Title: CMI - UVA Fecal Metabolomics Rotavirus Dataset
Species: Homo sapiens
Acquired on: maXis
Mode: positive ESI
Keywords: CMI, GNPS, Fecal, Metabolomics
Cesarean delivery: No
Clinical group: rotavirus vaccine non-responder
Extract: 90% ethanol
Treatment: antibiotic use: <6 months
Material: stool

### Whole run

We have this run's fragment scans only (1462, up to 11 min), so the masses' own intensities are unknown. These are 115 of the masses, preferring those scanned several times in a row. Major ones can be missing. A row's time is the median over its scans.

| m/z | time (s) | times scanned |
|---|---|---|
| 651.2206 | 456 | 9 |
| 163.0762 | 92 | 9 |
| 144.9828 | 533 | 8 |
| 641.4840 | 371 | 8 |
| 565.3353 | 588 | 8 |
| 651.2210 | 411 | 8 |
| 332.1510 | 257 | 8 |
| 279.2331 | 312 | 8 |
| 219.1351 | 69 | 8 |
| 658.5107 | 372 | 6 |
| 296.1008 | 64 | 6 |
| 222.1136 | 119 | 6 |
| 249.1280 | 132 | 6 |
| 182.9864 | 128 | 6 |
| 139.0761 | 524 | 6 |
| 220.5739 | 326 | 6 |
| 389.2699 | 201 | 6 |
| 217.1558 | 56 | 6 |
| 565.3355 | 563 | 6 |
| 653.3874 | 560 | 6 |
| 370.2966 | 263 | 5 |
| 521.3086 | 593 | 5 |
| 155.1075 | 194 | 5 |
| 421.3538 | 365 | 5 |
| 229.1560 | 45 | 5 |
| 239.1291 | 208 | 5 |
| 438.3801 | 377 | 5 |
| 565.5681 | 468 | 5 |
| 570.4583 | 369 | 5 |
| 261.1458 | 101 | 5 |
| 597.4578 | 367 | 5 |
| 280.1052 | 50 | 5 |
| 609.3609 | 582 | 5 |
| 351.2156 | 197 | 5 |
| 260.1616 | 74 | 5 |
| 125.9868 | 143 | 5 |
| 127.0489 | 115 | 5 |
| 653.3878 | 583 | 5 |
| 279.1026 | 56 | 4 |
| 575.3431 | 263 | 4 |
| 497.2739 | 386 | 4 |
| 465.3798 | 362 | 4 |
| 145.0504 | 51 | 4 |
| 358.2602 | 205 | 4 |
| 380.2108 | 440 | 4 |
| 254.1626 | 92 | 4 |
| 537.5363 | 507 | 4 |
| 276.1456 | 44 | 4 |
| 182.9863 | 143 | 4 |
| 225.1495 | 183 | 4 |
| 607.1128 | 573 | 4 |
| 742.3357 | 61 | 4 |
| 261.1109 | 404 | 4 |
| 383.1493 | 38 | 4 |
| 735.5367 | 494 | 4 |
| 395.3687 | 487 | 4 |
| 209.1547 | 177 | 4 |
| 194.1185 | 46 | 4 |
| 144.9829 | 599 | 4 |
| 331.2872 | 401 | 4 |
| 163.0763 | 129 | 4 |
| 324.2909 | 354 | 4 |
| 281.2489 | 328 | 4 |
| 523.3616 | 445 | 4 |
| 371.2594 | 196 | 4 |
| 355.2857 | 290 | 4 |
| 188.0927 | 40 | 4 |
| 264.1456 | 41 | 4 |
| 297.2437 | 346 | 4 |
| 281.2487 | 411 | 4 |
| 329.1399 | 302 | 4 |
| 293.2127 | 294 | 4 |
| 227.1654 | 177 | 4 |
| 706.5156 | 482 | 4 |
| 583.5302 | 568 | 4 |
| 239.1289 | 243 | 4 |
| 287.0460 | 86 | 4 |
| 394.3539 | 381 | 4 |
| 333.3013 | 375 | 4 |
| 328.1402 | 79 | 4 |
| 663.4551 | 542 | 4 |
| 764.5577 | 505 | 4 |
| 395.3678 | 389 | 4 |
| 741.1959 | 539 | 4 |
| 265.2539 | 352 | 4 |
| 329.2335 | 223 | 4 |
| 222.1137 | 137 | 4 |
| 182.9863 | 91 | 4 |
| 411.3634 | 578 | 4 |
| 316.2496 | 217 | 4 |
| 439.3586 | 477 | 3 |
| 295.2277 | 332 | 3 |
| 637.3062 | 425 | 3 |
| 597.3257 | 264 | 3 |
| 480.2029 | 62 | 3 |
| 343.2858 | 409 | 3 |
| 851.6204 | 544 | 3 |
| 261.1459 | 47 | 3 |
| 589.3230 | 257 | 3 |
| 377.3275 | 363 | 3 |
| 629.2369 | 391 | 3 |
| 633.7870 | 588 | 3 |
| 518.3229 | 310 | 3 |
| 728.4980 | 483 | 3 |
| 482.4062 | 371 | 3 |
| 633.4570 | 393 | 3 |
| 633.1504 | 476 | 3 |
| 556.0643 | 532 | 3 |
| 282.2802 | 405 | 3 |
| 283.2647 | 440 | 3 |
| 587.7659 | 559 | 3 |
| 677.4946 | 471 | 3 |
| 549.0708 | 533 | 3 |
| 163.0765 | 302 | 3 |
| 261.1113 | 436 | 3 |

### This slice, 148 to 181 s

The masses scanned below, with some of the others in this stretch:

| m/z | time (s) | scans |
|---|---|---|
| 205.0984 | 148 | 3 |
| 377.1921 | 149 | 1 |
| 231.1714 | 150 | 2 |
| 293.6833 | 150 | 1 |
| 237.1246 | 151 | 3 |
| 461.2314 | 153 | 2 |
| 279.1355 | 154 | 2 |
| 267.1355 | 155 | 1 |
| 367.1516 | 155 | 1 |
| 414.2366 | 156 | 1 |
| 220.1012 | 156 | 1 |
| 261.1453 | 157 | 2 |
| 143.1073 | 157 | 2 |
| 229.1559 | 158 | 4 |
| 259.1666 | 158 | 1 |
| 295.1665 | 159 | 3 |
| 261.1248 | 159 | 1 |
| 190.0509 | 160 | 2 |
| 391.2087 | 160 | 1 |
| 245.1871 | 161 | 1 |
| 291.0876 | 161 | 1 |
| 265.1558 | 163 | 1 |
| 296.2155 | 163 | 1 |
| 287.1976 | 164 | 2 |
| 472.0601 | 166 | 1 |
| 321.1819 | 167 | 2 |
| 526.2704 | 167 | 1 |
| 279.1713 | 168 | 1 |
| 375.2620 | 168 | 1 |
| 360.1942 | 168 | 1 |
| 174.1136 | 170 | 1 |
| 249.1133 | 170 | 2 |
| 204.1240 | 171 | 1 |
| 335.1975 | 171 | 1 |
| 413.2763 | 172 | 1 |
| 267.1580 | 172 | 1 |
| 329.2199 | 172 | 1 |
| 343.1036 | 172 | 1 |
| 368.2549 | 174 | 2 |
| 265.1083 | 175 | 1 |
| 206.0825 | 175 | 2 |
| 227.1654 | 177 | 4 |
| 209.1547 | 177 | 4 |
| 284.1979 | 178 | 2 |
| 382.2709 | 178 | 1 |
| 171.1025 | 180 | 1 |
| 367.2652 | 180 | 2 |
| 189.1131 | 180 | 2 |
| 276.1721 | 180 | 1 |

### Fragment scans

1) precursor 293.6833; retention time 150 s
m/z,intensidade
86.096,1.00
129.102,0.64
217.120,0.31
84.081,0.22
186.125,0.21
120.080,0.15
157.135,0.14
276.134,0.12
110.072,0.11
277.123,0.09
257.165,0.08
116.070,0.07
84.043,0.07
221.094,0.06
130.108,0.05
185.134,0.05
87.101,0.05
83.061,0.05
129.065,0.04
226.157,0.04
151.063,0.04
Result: Fragments with one fitting formula: 86.096 C5H12N+, 84.081 C5H10N+. Commonly read as 86.096 (leucine or isoleucine immonium), 84.081 (lysine or pipecolate immonium), though other structures fit. Formula: undetermined. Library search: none.

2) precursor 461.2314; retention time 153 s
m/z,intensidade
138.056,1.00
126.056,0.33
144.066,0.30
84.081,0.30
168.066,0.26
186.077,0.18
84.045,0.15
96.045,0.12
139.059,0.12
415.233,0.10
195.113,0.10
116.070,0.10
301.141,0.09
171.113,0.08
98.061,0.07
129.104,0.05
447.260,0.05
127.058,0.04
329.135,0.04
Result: Fragments with one fitting formula: 171.113 C8H15N2O2+, 168.066 C8H10NO3+, 144.066 C6H10NO3+, 138.056 C7H8NO2+, 116.070 C5H10NO2+, 98.061 C5H8NO+, 96.045 C5H6NO+, 84.081 C5H10N+, 84.045 C4H6NO+. Commonly read as 84.081 (lysine or pipecolate immonium), though other structures fit. Formula: undetermined. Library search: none.

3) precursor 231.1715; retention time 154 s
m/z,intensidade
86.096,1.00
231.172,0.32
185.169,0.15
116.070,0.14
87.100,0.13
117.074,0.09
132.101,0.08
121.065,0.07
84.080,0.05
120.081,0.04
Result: Ion C11H23N2O3+, likely [M+H]+ of C11H22N2O3; structure open. Estimated probability 0.93. Likely class: Carboxylic acids and derivatives. A better scan would help confirm this.
Candidates for C11H22N2O3 [M+H]+, with the chance of each:
- Valylleucine, CC(C)CC(NC(=O)C(N)C(C)C)C(=O)O, p=0.07
- ValylIsoleucine, CCC(C)C(NC(=O)C(N)C(C)C)C(=O)O, p=0.06
- Leucylvaline, CC(C)CC(N)C(=O)NC(C(=O)O)C(C)C, p=0.05
- CCCCNCC(=O)NC(C(=O)O)C(C)C, p=0.03
- 2-(5-aminopentanoylamino)-4-methylpentanoic acid, CC(C)CC(NC(=O)CCCCN)C(=O)O, p=0.03
- not listed, p=0.76
Peak assignments:
- m/z 231.172 C11H23N2O3+ precursor
- m/z 132.101 C6H14NO2+ loss of C5H9NO
- m/z 121.065 C8H9O+
- m/z 120.081 C8H10N+
- m/z 86.096 C5H12N+

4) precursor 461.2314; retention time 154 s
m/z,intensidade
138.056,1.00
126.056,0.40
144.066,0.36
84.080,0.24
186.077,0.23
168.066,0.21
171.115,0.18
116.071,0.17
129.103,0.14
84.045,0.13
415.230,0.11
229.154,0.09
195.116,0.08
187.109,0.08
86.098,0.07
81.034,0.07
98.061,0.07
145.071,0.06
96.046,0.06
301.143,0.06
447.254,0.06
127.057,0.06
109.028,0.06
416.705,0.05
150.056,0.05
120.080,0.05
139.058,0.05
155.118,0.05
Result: Fragments with one fitting formula: 168.066 C8H10NO3+, 144.066 C6H10NO3+, 138.056 C7H8NO2+, 129.103 C6H13N2O+, 126.056 C6H8NO2+, 116.071 C5H10NO2+, 98.061 C5H8NO+, 84.080 C5H10N+, 84.045 C4H6NO+, 81.034 C5H5O+. Commonly read as 84.080 (lysine or pipecolate immonium), though other structures fit. Formula: undetermined. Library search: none.

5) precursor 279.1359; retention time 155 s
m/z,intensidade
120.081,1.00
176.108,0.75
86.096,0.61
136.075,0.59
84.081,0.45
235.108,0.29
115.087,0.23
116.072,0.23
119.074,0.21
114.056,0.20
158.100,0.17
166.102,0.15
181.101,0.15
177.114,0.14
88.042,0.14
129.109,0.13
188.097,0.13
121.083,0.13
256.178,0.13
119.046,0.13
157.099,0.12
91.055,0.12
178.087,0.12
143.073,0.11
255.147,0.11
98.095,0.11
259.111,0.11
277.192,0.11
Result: Likely tyrosyl-proline, NC(Cc1ccc(O)cc1)C(=O)N1CCCC1C(=O)O or a close isomer (C14H18N2O4, [M+H]+). Estimated probability 0.78. Likely class: Carboxylic acids and derivatives. A better scan would help confirm this.
Peak assignments:
- m/z 235.108 C12H15N2O3+ loss of C2H4O
- m/z 178.087 C10H12NO2+
- m/z 176.108 C11H14NO+
- m/z 143.073 C10H9N+•
- m/z 120.081 C8H10N+
- m/z 119.074 C8H9N+•
- m/z 119.046 C3H7N2O3+
- m/z 116.072 C5H10NO2+
- m/z 115.087 C5H11N2O+
- m/z 114.056 C5H8NO2+
- m/z 91.055 C7H7+
- m/z 84.081 C5H10N+

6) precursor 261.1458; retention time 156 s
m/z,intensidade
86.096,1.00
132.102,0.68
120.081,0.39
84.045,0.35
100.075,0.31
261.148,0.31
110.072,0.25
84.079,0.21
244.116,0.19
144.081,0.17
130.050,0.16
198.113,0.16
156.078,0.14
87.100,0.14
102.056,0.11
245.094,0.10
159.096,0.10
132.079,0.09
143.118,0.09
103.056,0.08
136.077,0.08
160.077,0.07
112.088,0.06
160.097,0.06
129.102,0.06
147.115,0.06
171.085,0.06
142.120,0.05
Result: [M+H]+ of C11H20N2O5; a weak lead is gamma-Glutamylleucine, CC(C)CC(NC(=O)CCC(N)C(=O)O)C(=O)O or something close to it. Estimated probability 0.58.
Candidates for C11H20N2O5 [M+H]+, with the chance of each:
- gamma-Glutamylleucine, CC(C)CC(NC(=O)CCC(N)C(=O)O)C(=O)O, p=0.34
- gamma-Glu-Ile, CCC(C)C(NC(=O)CCC(N)C(=O)O)C(=O)O, p=0.25
- Glu-Leu, CC(C)CC(NC(=O)C(N)CCC(=O)O)C(=O)O, p=0.05
- not listed, p=0.36
Peak assignments:
- m/z 261.148 C11H21N2O5+ precursor
- m/z 198.113 C10H16NO3+ loss of CH5NO2
- m/z 160.097 C7H14NO3+
- m/z 144.081 C10H10N+
- m/z 143.118 C7H15N2O+
- m/z 132.102 C6H14NO2+
- m/z 130.050 C5H8NO3+
- m/z 129.102 C6H13N2O+
- m/z 120.081 C8H10N+
- m/z 102.056 C4H8NO2+
- m/z 100.075 C5H10NO+
- m/z 86.096 C5H12N+
- m/z 84.045 C4H6NO+

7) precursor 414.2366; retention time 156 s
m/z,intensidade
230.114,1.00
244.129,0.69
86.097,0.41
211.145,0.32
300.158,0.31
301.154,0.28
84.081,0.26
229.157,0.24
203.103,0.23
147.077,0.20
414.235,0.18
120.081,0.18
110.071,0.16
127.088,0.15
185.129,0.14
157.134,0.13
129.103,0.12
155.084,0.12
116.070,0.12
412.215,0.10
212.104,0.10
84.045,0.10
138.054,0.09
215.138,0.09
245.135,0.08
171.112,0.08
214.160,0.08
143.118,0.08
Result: Fragments with one fitting formula: 157.134 C8H17N2O+, 147.077 C5H11N2O3+, 143.118 C7H15N2O+, 120.081 C8H10N+, 84.081 C5H10N+, 84.045 C4H6NO+. Commonly read as 120.081 (phenylalanine immonium), 84.081 (lysine or pipecolate immonium), though other structures fit. Formula: undetermined. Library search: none.

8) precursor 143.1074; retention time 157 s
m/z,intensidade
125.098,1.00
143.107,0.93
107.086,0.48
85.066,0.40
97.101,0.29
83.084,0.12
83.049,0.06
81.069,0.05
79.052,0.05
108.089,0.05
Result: Ion C8H15O2+, likely [M+H]+ of C8H14O2; structure open. A better scan would help confirm this. Estimated probability 0.92.
Candidates for C8H14O2 [M+H]+, with the chance of each:
- gamma-Octanolactone, CCCCC1CCC(=O)O1, p=0.09
- 3,6-Octanedione, CCC(=O)CCC(=O)CC, p=0.04
- 6-methylheptane-2,5-dione, CC(=O)CCC(=O)C(C)C, p=0.03
- 3-methylheptane-2,6-dione, CC(=O)CCC(C)C(C)=O, p=0.03
- 2,5-Octanedione, CCCC(=O)CCC(C)=O, p=0.03
- not listed, p=0.78
Peak assignments:
- m/z 143.107 C8H15O2+ precursor
- m/z 107.086 C8H11+ loss of 2 H2O
- m/z 97.101 C7H13+ loss of CH2O2
- m/z 85.066 C5H9O+ loss of C3H6O
- m/z 83.049 C5H7O+ loss of C3H8O

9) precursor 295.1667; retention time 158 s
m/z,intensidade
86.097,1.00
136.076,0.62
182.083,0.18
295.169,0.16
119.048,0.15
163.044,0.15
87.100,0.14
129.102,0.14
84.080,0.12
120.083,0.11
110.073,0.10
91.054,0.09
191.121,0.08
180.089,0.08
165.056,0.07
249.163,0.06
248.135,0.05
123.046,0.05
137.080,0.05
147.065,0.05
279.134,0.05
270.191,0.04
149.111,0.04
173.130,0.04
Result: Likely H-Tyr-Leu-OH, CC(C)CC(NC(=O)C(N)Cc1ccc(O)cc1)C(=O)O or a close isomer (C15H22N2O4, [M+H]+). Estimated probability 0.89. Likely class: Carboxylic acids and derivatives. A better scan would help confirm this.
Candidates for C15H22N2O4 [M+H]+, with the chance of each:
- H-Tyr-Leu-OH, CC(C)CC(NC(=O)C(N)Cc1ccc(O)cc1)C(=O)O, p=0.36
- H-Tyr-Ile-OH, CCC(C)C(NC(=O)C(N)Cc1ccc(O)cc1)C(=O)O, p=0.08
- not listed, p=0.56
Peak assignments:
- m/z 295.169 C15H23N2O4+ precursor
- m/z 279.134 C14H19N2O4+ loss of CH4
- m/z 182.083 C9H12NO3+
- m/z 173.130 C8H17N2O2+
- m/z 165.056 C9H9O3+
- m/z 147.065 C6H11O4+
- m/z 136.076 C8H10NO+
- m/z 129.102 C6H13N2O+
- m/z 119.048 C8H7O+
- m/z 91.054 C7H7+
- m/z 86.097 C5H12N+

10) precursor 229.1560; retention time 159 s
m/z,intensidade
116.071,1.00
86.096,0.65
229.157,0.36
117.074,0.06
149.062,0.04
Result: [M+H]+ of C11H20N2O3; a weak lead is H-Ile-Pro-OH, CCC(C)C(N)C(=O)N1CCCC1C(=O)O or something close to it. Estimated probability 0.50. Likely class: Carboxylic acids and derivatives.
Candidates for C11H20N2O3 [M+H]+, with the chance of each:
- H-Ile-Pro-OH, CCC(C)C(N)C(=O)N1CCCC1C(=O)O, p=0.18
- Leucylproline, CC(C)CC(N)C(=O)N1CCCC1C(=O)O, p=0.14
- not listed, p=0.68
Peak assignments:
- m/z 229.157 C11H21N2O3+ precursor
- m/z 116.071 C5H10NO2+
- m/z 86.096 C5H12N+

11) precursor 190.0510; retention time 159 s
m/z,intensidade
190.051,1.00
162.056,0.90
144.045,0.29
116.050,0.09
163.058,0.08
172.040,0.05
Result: Likely Kynurenic acid, O=C(O)c1cc(=O)c2ccccc2[nH]1 (C10H7NO3, [M+H]+). Estimated probability 0.79. Likely class: Quinolines and derivatives.
Candidates for C10H7NO3 [M+H]+, with the chance of each:
- Kynurenic acid, O=C(O)c1cc(=O)c2ccccc2[nH]1, p=0.79
- 8-hydroxy-2-quinolinecarboxylic acid, O=C(O)c1ccc2cccc(O)c2n1, p=0.05
- not listed, p=0.16
Peak assignments:
- m/z 190.051 C10H8NO3+ precursor
- m/z 172.040 C10H6NO2+ loss of H2O
- m/z 162.056 C9H8NO2+ loss of CO
- m/z 144.045 C9H6NO+ loss of CH2O2
- m/z 116.050 C8H6N+ loss of C2H2O3

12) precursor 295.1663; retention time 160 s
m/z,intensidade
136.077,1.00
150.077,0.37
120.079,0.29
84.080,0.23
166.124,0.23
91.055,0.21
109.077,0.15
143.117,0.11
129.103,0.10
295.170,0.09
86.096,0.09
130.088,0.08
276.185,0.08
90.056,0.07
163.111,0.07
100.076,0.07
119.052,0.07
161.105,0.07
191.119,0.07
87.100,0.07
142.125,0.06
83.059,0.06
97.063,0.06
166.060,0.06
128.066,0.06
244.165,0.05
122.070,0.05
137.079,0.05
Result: [M+H]+ of C15H22N2O4; a weak lead is H-Tyr-Leu-OH, CC(C)CC(NC(=O)C(N)Cc1ccc(O)cc1)C(=O)O or something close to it. Estimated probability 0.66. Likely class: Carboxylic acids and derivatives.
Peak assignments:
- m/z 191.119 C11H15N2O+
- m/z 166.124 C10H16NO+
- m/z 150.077 C5H12NO4+
- m/z 143.117 C7H15N2O+
- m/z 136.077 C8H10NO+
- m/z 129.103 C6H13N2O+
- m/z 109.077 C6H9N2+
- m/z 100.076 C5H10NO+
- m/z 91.055 C7H7+
- m/z 90.056 C3H8NO2+
- m/z 86.096 C5H12N+
- m/z 84.080 C5H10N+

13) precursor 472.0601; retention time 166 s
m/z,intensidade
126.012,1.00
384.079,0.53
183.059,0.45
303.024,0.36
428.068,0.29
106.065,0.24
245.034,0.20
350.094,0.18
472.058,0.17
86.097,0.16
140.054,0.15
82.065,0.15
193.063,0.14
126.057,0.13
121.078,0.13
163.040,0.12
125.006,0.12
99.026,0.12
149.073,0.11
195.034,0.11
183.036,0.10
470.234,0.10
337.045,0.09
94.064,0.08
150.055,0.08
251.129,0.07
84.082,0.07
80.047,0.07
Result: Ion C16H18N5O8S2+, likely [M+H]+ of C16H17N5O8S2; structure open. Estimated probability 0.90.
Candidates for C16H17N5O8S2 [M+H]+, with the chance of each:
- CC=C1CSC(C(NC(=O)C(=NOCC(=O)O)c2csc(N)n2)C(=O)O)N=C1C(=O)O, p=0.10
- CC1OC(=O)C2=C1CSC(C(NC(=O)C(=NOCC(=O)O)c1csc(N)n1)C(=O)O)N2, p=0.03
- not listed, p=0.87
Peak assignments:
- m/z 472.058 C16H18N5O8S2+ precursor
- m/z 384.079 C14H18N5O4S2+ loss of C2O4
- m/z 195.034 C7H7N4OS+
- m/z 183.059 C8H11N2OS+
- m/z 163.040 C9H7O3+
- m/z 150.055 C8H8NO2+
- m/z 126.012 C4H4N3S+
- m/z 125.006 C6H5OS+
- m/z 106.065 C7H8N+
- m/z 99.026 C5H7S+
- m/z 86.097 C5H12N+
- m/z 84.082 C5H10N+
- m/z 82.065 C5H8N+

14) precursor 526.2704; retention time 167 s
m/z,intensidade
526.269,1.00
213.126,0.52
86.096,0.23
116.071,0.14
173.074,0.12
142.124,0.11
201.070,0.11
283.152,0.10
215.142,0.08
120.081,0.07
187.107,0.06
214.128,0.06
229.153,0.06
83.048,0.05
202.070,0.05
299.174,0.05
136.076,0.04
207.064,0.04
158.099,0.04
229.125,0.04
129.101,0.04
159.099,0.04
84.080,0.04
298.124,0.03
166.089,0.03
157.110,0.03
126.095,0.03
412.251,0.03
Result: Fragments with one fitting formula: 136.076 C8H10NO+, 120.081 C8H10N+, 116.071 C5H10NO2+. Formula: undetermined. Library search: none.

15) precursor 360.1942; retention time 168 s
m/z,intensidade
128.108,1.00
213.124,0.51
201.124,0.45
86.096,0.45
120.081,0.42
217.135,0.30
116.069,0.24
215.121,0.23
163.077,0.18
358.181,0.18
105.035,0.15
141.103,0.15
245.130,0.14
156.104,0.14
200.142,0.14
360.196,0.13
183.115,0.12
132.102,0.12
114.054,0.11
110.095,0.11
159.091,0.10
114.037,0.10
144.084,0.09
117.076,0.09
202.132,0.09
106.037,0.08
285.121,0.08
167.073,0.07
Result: Fragments with one fitting formula: 141.103 C7H13N2O+, 128.108 C7H14NO+, 120.081 C8H10N+. Commonly read as 120.081 (phenylalanine immonium), though other structures fit. Formula: undetermined. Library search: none.

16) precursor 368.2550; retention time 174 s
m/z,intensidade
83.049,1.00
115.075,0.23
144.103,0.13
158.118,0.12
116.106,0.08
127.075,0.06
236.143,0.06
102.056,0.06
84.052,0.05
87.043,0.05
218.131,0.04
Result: Fragments with one fitting formula: 158.118 C8H16NO2+, 144.103 C7H14NO2+, 115.075 C6H11O2+, 102.056 C4H8NO2+, 83.049 C5H7O+. Formula candidates: C19H34N3O4+ 0.09. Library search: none.

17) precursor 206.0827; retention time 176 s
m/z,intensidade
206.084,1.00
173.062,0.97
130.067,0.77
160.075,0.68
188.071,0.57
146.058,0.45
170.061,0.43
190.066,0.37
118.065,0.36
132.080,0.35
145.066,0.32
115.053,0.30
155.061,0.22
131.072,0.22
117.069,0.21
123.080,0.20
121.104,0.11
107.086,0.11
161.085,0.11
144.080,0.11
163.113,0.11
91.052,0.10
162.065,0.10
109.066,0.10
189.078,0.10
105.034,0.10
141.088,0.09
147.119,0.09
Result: Mass differences fit H2O to 188.071, 2 H2O to 170.061. Fragments with one fitting formula: 107.086 C8H11+. Formula: undetermined. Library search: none.

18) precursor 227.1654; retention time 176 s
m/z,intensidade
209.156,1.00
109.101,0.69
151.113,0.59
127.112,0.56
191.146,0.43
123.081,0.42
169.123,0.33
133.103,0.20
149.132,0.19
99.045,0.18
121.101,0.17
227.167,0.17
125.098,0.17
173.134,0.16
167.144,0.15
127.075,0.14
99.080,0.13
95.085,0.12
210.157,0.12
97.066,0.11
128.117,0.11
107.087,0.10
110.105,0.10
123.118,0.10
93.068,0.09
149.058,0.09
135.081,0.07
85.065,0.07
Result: Ion C13H23O3+, likely [M+H]+ of C13H22O3; structure open. A better scan would help confirm this. Estimated probability 0.84.
Peak assignments:
- m/z 227.167 C13H23O3+ precursor
- m/z 169.123 C10H17O2+ loss of C3H6O
- m/z 167.144 C11H19O+ loss of C2H4O2
- m/z 151.113 C10H15O+ loss of C3H8O2
- m/z 149.132 C11H17+ loss of C2H6O3
- m/z 127.112 C8H15O+
- m/z 127.075 C7H11O2+
- m/z 123.118 C9H15+
- m/z 123.081 C8H11O+
- m/z 121.101 C9H13+
- m/z 109.101 C8H13+
- m/z 99.080 C6H11O+
- m/z 99.045 C5H7O2+
- m/z 97.066 C6H9O+
- m/z 95.085 C7H11+
- m/z 85.065 C5H9O+

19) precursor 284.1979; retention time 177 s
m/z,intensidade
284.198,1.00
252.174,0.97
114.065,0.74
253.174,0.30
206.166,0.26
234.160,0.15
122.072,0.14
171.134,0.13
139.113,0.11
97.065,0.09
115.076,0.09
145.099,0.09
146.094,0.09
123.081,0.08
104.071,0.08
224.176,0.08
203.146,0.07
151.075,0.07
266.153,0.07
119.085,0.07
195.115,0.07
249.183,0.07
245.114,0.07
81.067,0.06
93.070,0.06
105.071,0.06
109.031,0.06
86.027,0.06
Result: Fragments with one fitting formula: 123.081 C8H11O+, 115.076 C6H11O2+, 104.071 C4H10NO2+, 97.065 C6H9O+, 93.070 C7H9+. Formula: undetermined. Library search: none.

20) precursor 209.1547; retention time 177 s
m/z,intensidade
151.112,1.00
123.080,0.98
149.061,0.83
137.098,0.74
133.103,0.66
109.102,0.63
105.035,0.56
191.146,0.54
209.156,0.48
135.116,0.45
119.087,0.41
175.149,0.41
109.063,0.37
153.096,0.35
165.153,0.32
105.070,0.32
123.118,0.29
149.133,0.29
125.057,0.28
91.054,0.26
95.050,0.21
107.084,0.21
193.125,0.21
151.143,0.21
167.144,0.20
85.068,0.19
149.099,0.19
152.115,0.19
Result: Elutes with scan 18, and the two masses fit one molecule, C13H22O3, as [M+H]+ there and [M+H-H2O]+ here. So this ion is probably C13H21O2+.

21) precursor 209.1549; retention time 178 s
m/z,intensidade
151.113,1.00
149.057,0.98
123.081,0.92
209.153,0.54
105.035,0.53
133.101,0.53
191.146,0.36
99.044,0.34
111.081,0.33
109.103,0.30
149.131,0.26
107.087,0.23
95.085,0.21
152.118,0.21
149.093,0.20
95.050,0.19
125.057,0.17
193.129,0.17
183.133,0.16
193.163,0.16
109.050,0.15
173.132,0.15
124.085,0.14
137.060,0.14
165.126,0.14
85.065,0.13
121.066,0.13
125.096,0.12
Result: Elutes with scan 18, and the two masses fit one molecule, C13H22O3, as [M+H]+ there and [M+H-H2O]+ here. That would make the ion C13H21O2+.

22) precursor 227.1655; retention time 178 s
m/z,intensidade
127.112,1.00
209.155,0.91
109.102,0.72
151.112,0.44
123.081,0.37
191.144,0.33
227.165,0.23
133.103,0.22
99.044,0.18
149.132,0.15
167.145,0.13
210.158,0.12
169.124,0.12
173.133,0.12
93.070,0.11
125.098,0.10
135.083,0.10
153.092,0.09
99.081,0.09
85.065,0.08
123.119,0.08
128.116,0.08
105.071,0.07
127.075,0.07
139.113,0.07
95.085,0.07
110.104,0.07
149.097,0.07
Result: Ion C13H23O3+, likely [M+H]+ of C13H22O3; structure open. Estimated probability 0.90.
Candidates for C13H22O3 [M+H]+, with the chance of each:
- 6,6-dimethyl-2,5,10-undecanetrione, CC(=O)CCCC(C)(C)C(=O)CCC(C)=O, p=0.19
- not listed, p=0.81
Peak assignments:
- m/z 227.165 C13H23O3+ precursor
- m/z 191.144 C13H19O+ loss of 2 H2O
- m/z 173.133 C13H17+ loss of 3 H2O
- m/z 169.124 C10H17O2+ loss of C3H6O
- m/z 153.092 C9H13O2+ loss of C4H10O
- m/z 151.112 C10H15O+ loss of C3H8O2
- m/z 149.132 C11H17+ loss of C2H6O3
- m/z 149.097 C10H13O+
- m/z 139.113 C9H15O+ loss of C4H8O2
- m/z 127.112 C8H15O+
- m/z 127.075 C7H11O2+
- m/z 123.081 C8H11O+
- m/z 109.102 C8H13+
- m/z 105.071 C8H9+
- m/z 99.081 C6H11O+
- m/z 99.044 C5H7O2+
- m/z 95.085 C7H11+
- m/z 93.070 C7H9+
- m/z 85.065 C5H9O+

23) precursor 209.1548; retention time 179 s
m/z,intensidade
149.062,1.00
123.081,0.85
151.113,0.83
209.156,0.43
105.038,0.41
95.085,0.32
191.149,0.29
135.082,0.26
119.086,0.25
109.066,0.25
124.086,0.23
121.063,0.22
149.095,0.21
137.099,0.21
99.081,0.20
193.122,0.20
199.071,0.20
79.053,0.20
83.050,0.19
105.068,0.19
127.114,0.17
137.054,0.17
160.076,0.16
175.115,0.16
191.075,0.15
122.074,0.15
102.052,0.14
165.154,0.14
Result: Elutes with scan 18, and the two masses fit one molecule, C13H22O3, as [M+H]+ there and [M+H-H2O]+ here. From this scan alone: Fragments with one fitting formula: 123.081 C8H11O+, 119.086 C9H11+, 109.066 C7H9O+, 95.085 C7H11+, 83.050 C5H7O+. Formula: undetermined. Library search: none.

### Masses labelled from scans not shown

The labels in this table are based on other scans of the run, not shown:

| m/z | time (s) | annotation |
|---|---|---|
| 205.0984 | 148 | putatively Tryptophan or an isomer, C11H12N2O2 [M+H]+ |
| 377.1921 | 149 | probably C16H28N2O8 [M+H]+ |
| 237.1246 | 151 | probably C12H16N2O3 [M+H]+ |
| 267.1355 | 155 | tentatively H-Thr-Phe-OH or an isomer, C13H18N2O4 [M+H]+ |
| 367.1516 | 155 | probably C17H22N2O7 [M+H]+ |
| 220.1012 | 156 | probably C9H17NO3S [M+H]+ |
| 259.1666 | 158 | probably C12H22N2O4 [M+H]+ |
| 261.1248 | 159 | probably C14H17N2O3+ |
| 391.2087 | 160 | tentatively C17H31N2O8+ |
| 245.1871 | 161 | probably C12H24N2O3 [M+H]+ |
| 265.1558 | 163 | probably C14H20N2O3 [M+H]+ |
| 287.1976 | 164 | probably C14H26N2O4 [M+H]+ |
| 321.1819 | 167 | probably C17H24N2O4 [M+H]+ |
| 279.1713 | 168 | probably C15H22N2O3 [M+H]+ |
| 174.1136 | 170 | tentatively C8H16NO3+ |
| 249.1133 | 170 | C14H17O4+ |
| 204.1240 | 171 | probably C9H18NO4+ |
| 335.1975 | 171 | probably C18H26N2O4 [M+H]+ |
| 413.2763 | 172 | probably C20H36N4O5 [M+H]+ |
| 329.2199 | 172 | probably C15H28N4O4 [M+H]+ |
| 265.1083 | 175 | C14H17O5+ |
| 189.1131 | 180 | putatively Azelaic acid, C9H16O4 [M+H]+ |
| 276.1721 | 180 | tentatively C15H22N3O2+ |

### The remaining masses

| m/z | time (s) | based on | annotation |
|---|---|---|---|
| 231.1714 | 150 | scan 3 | probably C11H22N2O3 [M+H]+ |
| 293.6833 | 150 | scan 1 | no label |
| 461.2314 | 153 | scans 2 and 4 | no label |
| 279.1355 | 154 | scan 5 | likely tyrosyl-proline or an isomer, C14H18N2O4 [M+H]+ |
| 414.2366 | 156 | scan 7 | no label |
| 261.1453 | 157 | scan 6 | tentatively gamma-Glutamylleucine or an isomer, C11H20N2O5 [M+H]+ |
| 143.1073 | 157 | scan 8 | probably C8H14O2 [M+H]+ |
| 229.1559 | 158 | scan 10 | tentatively H-Ile-Pro-OH or an isomer, C11H20N2O3 [M+H]+ |
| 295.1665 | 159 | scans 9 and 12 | likely H-Tyr-Leu-OH or an isomer, C15H22N2O4 [M+H]+ |
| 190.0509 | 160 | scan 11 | likely Kynurenic acid, C10H7NO3 [M+H]+ |
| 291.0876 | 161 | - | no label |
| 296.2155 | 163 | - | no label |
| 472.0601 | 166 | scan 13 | probably C16H17N5O8S2 [M+H]+ |
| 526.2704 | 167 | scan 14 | no label |
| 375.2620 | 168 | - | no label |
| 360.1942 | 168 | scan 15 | no label |
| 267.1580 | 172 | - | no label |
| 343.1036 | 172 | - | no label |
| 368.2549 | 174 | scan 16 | no label |
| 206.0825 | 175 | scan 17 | no label |
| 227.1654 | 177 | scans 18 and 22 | probably C13H22O3 [M+H]+ |
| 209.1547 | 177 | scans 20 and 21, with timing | probably [M+H-H2O]+ of the molecule that gives 227.1654 (C13H22O3) |
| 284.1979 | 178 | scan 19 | no label |
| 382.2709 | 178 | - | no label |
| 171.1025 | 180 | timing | probably [M+H-H2O]+ of the molecule that gives 189.1131 (putatively Azelaic acid) |
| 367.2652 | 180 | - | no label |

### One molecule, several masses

- At 177 s, 2 masses probably come from one molecule, C13H22O3: 227.1654 [M+H]+ and 209.1547 [M+H-H2O]+.
- At 180 s, 2 masses probably come from one molecule, putatively Azelaic acid (C9H16O4): 189.1131 [M+H]+ and 171.1025 [M+H-H2O]+.